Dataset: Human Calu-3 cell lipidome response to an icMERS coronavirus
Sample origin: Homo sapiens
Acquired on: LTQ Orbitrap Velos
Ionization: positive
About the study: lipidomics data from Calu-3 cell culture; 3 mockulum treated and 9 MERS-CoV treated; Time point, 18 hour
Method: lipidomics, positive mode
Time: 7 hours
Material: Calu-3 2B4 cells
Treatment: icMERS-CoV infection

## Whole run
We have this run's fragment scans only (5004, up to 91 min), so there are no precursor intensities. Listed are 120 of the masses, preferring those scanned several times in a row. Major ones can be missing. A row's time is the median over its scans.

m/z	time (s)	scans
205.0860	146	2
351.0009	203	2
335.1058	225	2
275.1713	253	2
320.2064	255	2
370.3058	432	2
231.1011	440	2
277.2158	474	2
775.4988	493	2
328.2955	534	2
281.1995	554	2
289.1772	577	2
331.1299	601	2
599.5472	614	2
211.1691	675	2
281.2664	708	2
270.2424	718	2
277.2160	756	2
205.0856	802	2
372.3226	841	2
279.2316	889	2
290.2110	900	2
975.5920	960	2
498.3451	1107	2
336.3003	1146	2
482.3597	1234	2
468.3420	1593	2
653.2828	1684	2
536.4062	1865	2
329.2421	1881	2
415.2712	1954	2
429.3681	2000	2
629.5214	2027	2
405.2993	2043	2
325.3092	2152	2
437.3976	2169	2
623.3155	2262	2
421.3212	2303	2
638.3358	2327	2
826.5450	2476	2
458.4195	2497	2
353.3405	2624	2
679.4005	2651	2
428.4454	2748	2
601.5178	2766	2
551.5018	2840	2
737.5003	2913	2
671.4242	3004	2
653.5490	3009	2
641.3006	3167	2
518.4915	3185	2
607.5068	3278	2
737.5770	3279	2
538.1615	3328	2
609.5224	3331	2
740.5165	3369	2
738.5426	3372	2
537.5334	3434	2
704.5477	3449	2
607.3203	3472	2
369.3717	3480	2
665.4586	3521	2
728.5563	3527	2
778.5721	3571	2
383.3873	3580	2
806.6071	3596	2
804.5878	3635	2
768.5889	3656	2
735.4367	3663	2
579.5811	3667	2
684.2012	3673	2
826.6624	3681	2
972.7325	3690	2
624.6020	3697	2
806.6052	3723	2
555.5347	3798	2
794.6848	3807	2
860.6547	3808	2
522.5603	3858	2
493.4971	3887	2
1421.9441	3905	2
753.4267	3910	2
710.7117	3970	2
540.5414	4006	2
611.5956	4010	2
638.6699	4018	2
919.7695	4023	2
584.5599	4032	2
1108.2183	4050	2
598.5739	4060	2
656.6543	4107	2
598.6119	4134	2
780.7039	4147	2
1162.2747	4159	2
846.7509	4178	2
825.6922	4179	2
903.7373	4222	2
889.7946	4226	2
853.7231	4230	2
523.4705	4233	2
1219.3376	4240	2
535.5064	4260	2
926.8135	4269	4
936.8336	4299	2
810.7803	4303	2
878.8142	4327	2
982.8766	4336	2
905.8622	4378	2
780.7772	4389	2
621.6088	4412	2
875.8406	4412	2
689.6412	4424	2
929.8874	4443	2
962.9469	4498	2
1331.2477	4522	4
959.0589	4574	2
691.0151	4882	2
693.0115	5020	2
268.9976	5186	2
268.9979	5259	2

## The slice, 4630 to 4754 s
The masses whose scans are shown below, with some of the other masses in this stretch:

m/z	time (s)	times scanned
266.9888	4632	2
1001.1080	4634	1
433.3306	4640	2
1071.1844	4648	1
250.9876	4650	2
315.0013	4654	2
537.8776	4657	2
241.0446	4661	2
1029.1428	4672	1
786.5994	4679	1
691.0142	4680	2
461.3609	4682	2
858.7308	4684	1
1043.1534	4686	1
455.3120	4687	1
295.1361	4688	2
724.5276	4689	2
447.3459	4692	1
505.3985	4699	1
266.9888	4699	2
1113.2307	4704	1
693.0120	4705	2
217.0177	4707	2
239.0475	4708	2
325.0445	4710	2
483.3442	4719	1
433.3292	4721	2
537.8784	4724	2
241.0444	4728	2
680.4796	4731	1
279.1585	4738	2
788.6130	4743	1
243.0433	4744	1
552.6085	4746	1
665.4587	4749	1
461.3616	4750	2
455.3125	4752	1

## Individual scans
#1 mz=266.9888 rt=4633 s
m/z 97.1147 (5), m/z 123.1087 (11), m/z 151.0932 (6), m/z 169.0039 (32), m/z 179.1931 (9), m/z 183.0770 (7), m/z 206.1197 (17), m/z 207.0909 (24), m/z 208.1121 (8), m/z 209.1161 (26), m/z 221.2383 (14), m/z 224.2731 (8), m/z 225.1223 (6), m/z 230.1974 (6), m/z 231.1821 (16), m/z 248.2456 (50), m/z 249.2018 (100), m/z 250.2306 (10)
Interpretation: Likely inorganic or metal-containing ion. This scan alone may not settle the call. Confidence 0.78.

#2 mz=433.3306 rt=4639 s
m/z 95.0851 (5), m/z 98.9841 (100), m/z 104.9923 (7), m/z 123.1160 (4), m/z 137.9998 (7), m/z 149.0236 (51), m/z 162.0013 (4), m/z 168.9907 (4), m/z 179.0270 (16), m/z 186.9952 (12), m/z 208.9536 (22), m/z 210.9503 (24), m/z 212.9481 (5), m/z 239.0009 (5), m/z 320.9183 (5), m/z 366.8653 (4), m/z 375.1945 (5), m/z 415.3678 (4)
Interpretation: Ion formula probably C27H45O4+. This scan alone may not settle the call.

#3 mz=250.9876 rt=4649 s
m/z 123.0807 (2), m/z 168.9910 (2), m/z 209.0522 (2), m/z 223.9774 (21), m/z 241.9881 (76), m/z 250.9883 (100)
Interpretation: Likely inorganic or metal-containing ion. Confidence 0.80.

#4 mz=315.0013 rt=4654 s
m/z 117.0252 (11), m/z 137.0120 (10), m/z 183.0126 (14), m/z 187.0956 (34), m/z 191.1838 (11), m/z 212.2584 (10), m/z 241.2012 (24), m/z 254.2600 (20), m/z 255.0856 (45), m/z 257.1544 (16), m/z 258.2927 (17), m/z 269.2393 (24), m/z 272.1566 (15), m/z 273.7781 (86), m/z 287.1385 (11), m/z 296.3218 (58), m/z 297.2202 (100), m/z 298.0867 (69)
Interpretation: Likely inorganic or metal-containing ion. This scan alone may not settle the call. Confidence 0.78.

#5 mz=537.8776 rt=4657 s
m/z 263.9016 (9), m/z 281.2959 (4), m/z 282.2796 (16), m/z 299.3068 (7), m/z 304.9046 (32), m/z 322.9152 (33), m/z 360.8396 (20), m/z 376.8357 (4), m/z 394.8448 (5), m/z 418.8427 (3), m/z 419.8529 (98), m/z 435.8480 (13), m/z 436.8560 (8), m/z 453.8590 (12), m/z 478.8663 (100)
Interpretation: Likely inorganic or metal-containing ion. Confidence 0.80.

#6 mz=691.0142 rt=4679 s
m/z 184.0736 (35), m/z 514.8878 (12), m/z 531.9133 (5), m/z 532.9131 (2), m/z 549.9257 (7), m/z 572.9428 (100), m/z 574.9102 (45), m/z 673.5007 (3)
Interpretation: Likely inorganic or metal-containing ion. Confidence 0.80.

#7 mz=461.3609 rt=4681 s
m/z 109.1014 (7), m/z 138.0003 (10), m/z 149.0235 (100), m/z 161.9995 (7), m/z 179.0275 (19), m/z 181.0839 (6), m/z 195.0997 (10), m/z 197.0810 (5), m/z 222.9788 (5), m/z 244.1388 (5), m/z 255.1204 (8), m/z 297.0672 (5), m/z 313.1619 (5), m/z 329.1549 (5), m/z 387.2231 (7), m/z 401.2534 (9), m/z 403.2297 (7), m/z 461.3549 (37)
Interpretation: Ion formula probably C29H49O4+. Confidence 0.72.
Structure candidates for C29H48O4 [M+H]+, most likely first:
- 1-O-decyl 2-O-undecyl benzene-1,2-dicarboxylate, CCCCCCCCCCCOC(=O)c1ccccc1C(=O)OCCCCCCCCCC (11%)
- 2-henicosoxycarbonylbenzoic acid, CCCCCCCCCCCCCCCCCCCCCOC(=O)c1ccccc1C(=O)O (4%)
- other (85%)
Peaks:
- 109.1014 = C8H13+
- 149.0235 = C8H5O3+
- 197.0810 = C10H13O4+

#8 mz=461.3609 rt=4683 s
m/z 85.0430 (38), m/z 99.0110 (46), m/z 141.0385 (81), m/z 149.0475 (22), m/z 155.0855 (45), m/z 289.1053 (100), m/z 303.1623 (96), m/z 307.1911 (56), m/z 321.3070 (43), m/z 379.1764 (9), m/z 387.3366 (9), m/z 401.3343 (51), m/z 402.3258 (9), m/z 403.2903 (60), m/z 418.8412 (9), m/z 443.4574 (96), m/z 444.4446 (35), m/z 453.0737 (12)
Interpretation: Ion formula probably C29H49O4+. This scan alone may not settle the call. Much of the strong signal is not assigned to this ion.

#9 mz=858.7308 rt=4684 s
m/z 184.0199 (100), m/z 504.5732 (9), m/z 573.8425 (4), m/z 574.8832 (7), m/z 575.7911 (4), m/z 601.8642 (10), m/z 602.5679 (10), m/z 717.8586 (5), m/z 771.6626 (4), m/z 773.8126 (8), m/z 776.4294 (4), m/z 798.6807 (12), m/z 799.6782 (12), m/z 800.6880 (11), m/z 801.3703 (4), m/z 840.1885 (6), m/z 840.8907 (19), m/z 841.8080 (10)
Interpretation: Ion formula probably C50H101NO7P+. This ion alone may not settle the call. Much of the strong signal is not assigned to this ion.

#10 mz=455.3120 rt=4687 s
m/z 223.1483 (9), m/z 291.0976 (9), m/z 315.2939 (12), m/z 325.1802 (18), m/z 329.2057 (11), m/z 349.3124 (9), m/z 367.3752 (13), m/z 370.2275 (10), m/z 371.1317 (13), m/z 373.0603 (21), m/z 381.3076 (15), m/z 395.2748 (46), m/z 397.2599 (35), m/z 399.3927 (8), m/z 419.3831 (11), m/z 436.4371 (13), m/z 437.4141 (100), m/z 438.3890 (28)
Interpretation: Ion formula probably C27H44NaO4+. This ion alone may not settle the call. Much of the strong signal is not assigned to this ion.

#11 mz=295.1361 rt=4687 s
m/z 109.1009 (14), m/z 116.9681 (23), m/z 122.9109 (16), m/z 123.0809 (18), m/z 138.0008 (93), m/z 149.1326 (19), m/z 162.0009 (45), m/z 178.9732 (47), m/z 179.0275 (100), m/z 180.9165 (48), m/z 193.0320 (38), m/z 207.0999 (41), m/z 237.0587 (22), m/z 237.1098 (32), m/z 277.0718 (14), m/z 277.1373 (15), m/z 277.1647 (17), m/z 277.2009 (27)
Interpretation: Small ions: 149.1326 C11H17+, 123.0809 C8H11O+, 109.1009 C8H13+. No formula scored well. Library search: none.

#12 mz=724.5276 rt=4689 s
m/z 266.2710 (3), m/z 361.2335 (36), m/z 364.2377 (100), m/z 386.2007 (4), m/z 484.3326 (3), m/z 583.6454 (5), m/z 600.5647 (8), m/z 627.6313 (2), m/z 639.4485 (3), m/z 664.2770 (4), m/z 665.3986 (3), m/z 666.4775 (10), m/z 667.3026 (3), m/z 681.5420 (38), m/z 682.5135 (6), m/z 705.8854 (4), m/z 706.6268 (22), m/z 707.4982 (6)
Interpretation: Composition C41H75NO7P+; not identified further. Confidence 0.97. Class: Glycerophospholipids. This scan alone may not settle the call.

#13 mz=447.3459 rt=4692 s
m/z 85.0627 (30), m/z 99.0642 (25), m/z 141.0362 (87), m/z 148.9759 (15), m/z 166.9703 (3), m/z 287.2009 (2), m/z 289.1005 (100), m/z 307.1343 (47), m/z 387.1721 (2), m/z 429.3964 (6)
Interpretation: Ion formula probably C28H47O4+. This scan alone may not settle the call. Much of the strong signal is not assigned to this ion.

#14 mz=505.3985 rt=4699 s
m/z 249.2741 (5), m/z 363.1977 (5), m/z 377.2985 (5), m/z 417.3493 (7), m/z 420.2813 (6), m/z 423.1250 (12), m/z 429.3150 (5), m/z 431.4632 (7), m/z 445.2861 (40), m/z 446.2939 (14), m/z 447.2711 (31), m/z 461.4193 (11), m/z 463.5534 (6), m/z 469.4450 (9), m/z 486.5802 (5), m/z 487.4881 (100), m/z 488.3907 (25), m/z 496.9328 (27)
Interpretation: Ion formula probably C30H53N2O4+. This scan alone may not settle the call. Much of the strong signal is not assigned to this ion.

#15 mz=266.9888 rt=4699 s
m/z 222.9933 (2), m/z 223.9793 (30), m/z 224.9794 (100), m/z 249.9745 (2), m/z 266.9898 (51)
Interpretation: Likely inorganic or metal-containing ion. Confidence 0.80.

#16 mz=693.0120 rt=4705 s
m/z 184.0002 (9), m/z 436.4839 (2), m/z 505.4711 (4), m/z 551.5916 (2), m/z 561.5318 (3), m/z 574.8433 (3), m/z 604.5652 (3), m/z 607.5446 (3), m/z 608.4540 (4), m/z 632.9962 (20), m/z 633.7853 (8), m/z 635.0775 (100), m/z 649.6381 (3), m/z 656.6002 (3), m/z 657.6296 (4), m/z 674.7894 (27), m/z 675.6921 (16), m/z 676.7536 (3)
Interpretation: Likely inorganic or metal-containing ion. This scan alone may not settle the call. Confidence 0.78.

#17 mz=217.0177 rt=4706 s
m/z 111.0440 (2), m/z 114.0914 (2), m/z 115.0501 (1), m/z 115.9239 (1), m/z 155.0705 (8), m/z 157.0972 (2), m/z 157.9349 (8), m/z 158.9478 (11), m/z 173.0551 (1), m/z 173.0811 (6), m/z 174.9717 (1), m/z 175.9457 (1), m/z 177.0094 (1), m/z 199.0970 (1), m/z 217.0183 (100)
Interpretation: No formula scored well. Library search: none.

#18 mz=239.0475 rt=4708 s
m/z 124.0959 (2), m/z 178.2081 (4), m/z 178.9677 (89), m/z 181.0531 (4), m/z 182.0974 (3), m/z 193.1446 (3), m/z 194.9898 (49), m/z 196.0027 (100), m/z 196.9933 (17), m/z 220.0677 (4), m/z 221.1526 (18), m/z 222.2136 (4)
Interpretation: Likely inorganic or metal-containing ion. This scan alone may not settle the call. Confidence 0.78.

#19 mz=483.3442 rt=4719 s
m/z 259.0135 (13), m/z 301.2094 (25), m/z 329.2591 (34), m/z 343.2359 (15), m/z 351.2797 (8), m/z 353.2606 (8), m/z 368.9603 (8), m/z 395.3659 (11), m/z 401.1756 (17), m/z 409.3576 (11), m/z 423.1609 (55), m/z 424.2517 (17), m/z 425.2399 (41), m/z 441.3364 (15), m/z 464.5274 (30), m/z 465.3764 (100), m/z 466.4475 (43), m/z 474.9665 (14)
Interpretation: Ion formula probably C29H48NaO4+. This scan alone may not settle the call.

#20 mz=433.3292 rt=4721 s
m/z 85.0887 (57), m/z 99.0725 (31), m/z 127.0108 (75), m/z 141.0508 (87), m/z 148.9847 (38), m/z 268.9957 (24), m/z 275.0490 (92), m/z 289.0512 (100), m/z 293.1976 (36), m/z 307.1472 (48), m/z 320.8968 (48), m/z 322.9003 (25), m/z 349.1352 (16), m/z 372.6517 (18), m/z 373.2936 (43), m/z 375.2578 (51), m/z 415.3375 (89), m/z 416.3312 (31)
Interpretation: Ion formula probably C27H45O4+. This scan alone may not settle the call. Much of the strong signal is not assigned to this ion.

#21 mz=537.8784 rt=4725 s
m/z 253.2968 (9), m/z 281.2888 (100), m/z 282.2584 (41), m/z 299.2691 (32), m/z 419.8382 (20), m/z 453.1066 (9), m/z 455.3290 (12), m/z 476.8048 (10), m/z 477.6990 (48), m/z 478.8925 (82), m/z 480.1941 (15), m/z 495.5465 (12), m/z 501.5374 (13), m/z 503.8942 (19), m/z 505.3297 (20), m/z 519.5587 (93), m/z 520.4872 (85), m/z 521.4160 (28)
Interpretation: Likely inorganic or metal-containing ion. This scan alone may not settle the call. Confidence 0.78.

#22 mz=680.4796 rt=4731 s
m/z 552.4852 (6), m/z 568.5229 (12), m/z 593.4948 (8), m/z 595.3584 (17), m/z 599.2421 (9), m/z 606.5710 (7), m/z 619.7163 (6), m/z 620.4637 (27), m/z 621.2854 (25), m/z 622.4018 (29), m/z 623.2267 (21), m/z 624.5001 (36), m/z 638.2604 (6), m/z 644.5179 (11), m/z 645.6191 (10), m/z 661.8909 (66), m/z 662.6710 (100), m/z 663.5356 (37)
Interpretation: Ion formula probably C42H67NO4P+. This ion alone may not settle the call.

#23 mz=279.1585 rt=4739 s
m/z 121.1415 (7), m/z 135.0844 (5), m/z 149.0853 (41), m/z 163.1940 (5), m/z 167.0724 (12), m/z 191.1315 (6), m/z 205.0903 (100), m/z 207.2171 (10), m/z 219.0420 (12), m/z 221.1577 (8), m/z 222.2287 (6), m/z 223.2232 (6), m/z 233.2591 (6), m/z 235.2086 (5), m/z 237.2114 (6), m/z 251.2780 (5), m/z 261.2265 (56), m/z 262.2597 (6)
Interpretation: Composition C16H23O4+; not identified further. This scan alone may not settle the call. Much of the strong signal is not assigned to this ion.

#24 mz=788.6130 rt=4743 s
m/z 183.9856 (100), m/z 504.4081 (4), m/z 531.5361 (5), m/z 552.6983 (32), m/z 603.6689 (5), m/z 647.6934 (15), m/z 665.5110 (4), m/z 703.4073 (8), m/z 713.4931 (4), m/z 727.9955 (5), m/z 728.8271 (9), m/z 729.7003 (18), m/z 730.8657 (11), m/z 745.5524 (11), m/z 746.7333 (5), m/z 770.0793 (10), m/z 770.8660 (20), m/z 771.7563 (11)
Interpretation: Ion formula probably C44H87NO8P+. This scan alone may not settle the call. Much of the strong signal is not assigned to this ion.

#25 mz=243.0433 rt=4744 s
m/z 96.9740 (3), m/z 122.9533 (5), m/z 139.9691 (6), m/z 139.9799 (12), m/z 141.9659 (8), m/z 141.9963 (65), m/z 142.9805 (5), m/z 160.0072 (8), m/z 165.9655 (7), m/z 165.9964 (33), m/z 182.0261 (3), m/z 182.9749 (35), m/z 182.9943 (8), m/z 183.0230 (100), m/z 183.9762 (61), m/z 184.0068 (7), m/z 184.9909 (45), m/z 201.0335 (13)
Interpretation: Precursor loses C2H2O to 201.0335, C2H4O2 to 183.0230. No formula scored well. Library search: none.

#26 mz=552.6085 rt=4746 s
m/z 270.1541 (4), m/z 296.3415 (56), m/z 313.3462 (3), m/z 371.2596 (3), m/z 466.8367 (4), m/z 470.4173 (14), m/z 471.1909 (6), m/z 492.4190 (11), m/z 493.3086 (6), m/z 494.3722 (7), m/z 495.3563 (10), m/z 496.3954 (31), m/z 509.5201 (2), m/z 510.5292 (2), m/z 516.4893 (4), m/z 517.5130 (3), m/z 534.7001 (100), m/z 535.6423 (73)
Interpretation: Ion formula probably C37H78NO+. This scan alone may not settle the call.

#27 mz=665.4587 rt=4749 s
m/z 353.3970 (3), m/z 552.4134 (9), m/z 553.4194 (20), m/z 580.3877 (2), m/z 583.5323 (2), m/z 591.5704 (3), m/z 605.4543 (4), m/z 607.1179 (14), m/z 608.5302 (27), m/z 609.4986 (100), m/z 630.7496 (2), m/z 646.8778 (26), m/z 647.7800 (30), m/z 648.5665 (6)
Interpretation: Ion formula probably C42H64O4P+. The selected precursor is its M+2 isotope peak.

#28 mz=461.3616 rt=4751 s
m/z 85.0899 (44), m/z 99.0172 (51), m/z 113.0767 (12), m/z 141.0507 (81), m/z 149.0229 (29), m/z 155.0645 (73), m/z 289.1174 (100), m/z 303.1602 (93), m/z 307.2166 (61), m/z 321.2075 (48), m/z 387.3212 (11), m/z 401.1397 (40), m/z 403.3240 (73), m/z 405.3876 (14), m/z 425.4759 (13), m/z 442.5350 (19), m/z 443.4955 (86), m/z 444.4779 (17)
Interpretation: Ion formula probably C29H49O4+. This scan alone may not settle the call. Much of the strong signal is not assigned to this ion.

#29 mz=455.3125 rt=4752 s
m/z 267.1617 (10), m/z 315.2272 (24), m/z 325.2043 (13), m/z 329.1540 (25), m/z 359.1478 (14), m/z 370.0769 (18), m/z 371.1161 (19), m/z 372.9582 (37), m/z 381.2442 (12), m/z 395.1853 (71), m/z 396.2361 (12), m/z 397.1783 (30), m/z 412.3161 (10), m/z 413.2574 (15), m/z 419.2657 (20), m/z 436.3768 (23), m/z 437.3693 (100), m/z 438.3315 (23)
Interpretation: Ion formula probably C27H44NaO4+. This ion alone may not settle the call. Much of the strong signal is not assigned to this ion.

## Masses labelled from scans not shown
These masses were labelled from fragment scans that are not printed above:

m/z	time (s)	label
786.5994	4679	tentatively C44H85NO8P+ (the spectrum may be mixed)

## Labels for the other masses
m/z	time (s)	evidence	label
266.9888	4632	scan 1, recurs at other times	probably an inorganic or metal-containing ion (perhaps background, or a peak's tail)
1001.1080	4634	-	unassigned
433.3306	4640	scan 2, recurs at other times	tentatively C27H45O4+ (perhaps background, or a peak's tail)
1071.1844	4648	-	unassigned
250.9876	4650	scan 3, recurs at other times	probably an inorganic or metal-containing ion (perhaps background, or a peak's tail)
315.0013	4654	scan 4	probably an inorganic or metal-containing ion
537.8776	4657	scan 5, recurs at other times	probably an inorganic or metal-containing ion (perhaps background, or a peak's tail)
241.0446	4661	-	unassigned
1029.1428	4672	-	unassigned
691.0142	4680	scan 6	probably an inorganic or metal-containing ion
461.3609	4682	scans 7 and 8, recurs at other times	tentatively C29H49O4+ (perhaps background, or a peak's tail)
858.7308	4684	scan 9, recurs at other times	tentatively C50H101NO7P+ (the spectrum may be mixed) (perhaps background, or a peak's tail)
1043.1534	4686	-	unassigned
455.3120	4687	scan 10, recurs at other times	tentatively C27H44NaO4+ (the spectrum may be mixed) (perhaps background, or a peak's tail)
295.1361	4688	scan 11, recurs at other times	unassigned (perhaps background, or a peak's tail)
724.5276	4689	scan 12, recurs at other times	probably C41H75NO7P+ (perhaps background, or a peak's tail)
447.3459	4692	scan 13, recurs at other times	tentatively C28H47O4+ (the spectrum may be mixed) (perhaps background, or a peak's tail)
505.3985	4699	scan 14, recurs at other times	tentatively C30H53N2O4+ (the spectrum may be mixed) (perhaps background, or a peak's tail)
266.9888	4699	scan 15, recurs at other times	probably an inorganic or metal-containing ion (perhaps background, or a peak's tail)
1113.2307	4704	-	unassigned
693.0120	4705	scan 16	probably an inorganic or metal-containing ion
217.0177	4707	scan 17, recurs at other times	unassigned (perhaps background, or a peak's tail)
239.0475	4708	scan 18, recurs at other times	probably an inorganic or metal-containing ion (perhaps background, or a peak's tail)
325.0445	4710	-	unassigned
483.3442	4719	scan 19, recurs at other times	tentatively C29H48NaO4+ (perhaps background, or a peak's tail)
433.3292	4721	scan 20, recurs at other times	tentatively C27H45O4+ (the spectrum may be mixed) (perhaps background, or a peak's tail)
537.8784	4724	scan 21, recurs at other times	probably an inorganic or metal-containing ion (perhaps background, or a peak's tail)
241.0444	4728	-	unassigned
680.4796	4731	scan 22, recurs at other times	tentatively C42H67NO4P+ (perhaps background, or a peak's tail)
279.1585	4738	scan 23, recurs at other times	probably C16H23O4+ (the spectrum may be mixed) (perhaps background, or a peak's tail)
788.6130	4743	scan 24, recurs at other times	tentatively C44H87NO8P+ (the spectrum may be mixed) (perhaps background, or a peak's tail)
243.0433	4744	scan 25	unassigned
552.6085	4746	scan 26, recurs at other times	tentatively C37H78NO+ (perhaps background, or a peak's tail)
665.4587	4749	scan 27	perhaps an isotope peak of C42H64O4P+
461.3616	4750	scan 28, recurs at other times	tentatively C29H49O4+ (the spectrum may be mixed) (perhaps background, or a peak's tail)
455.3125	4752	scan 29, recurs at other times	tentatively C27H44NaO4+ (the spectrum may be mixed) (perhaps background, or a peak's tail)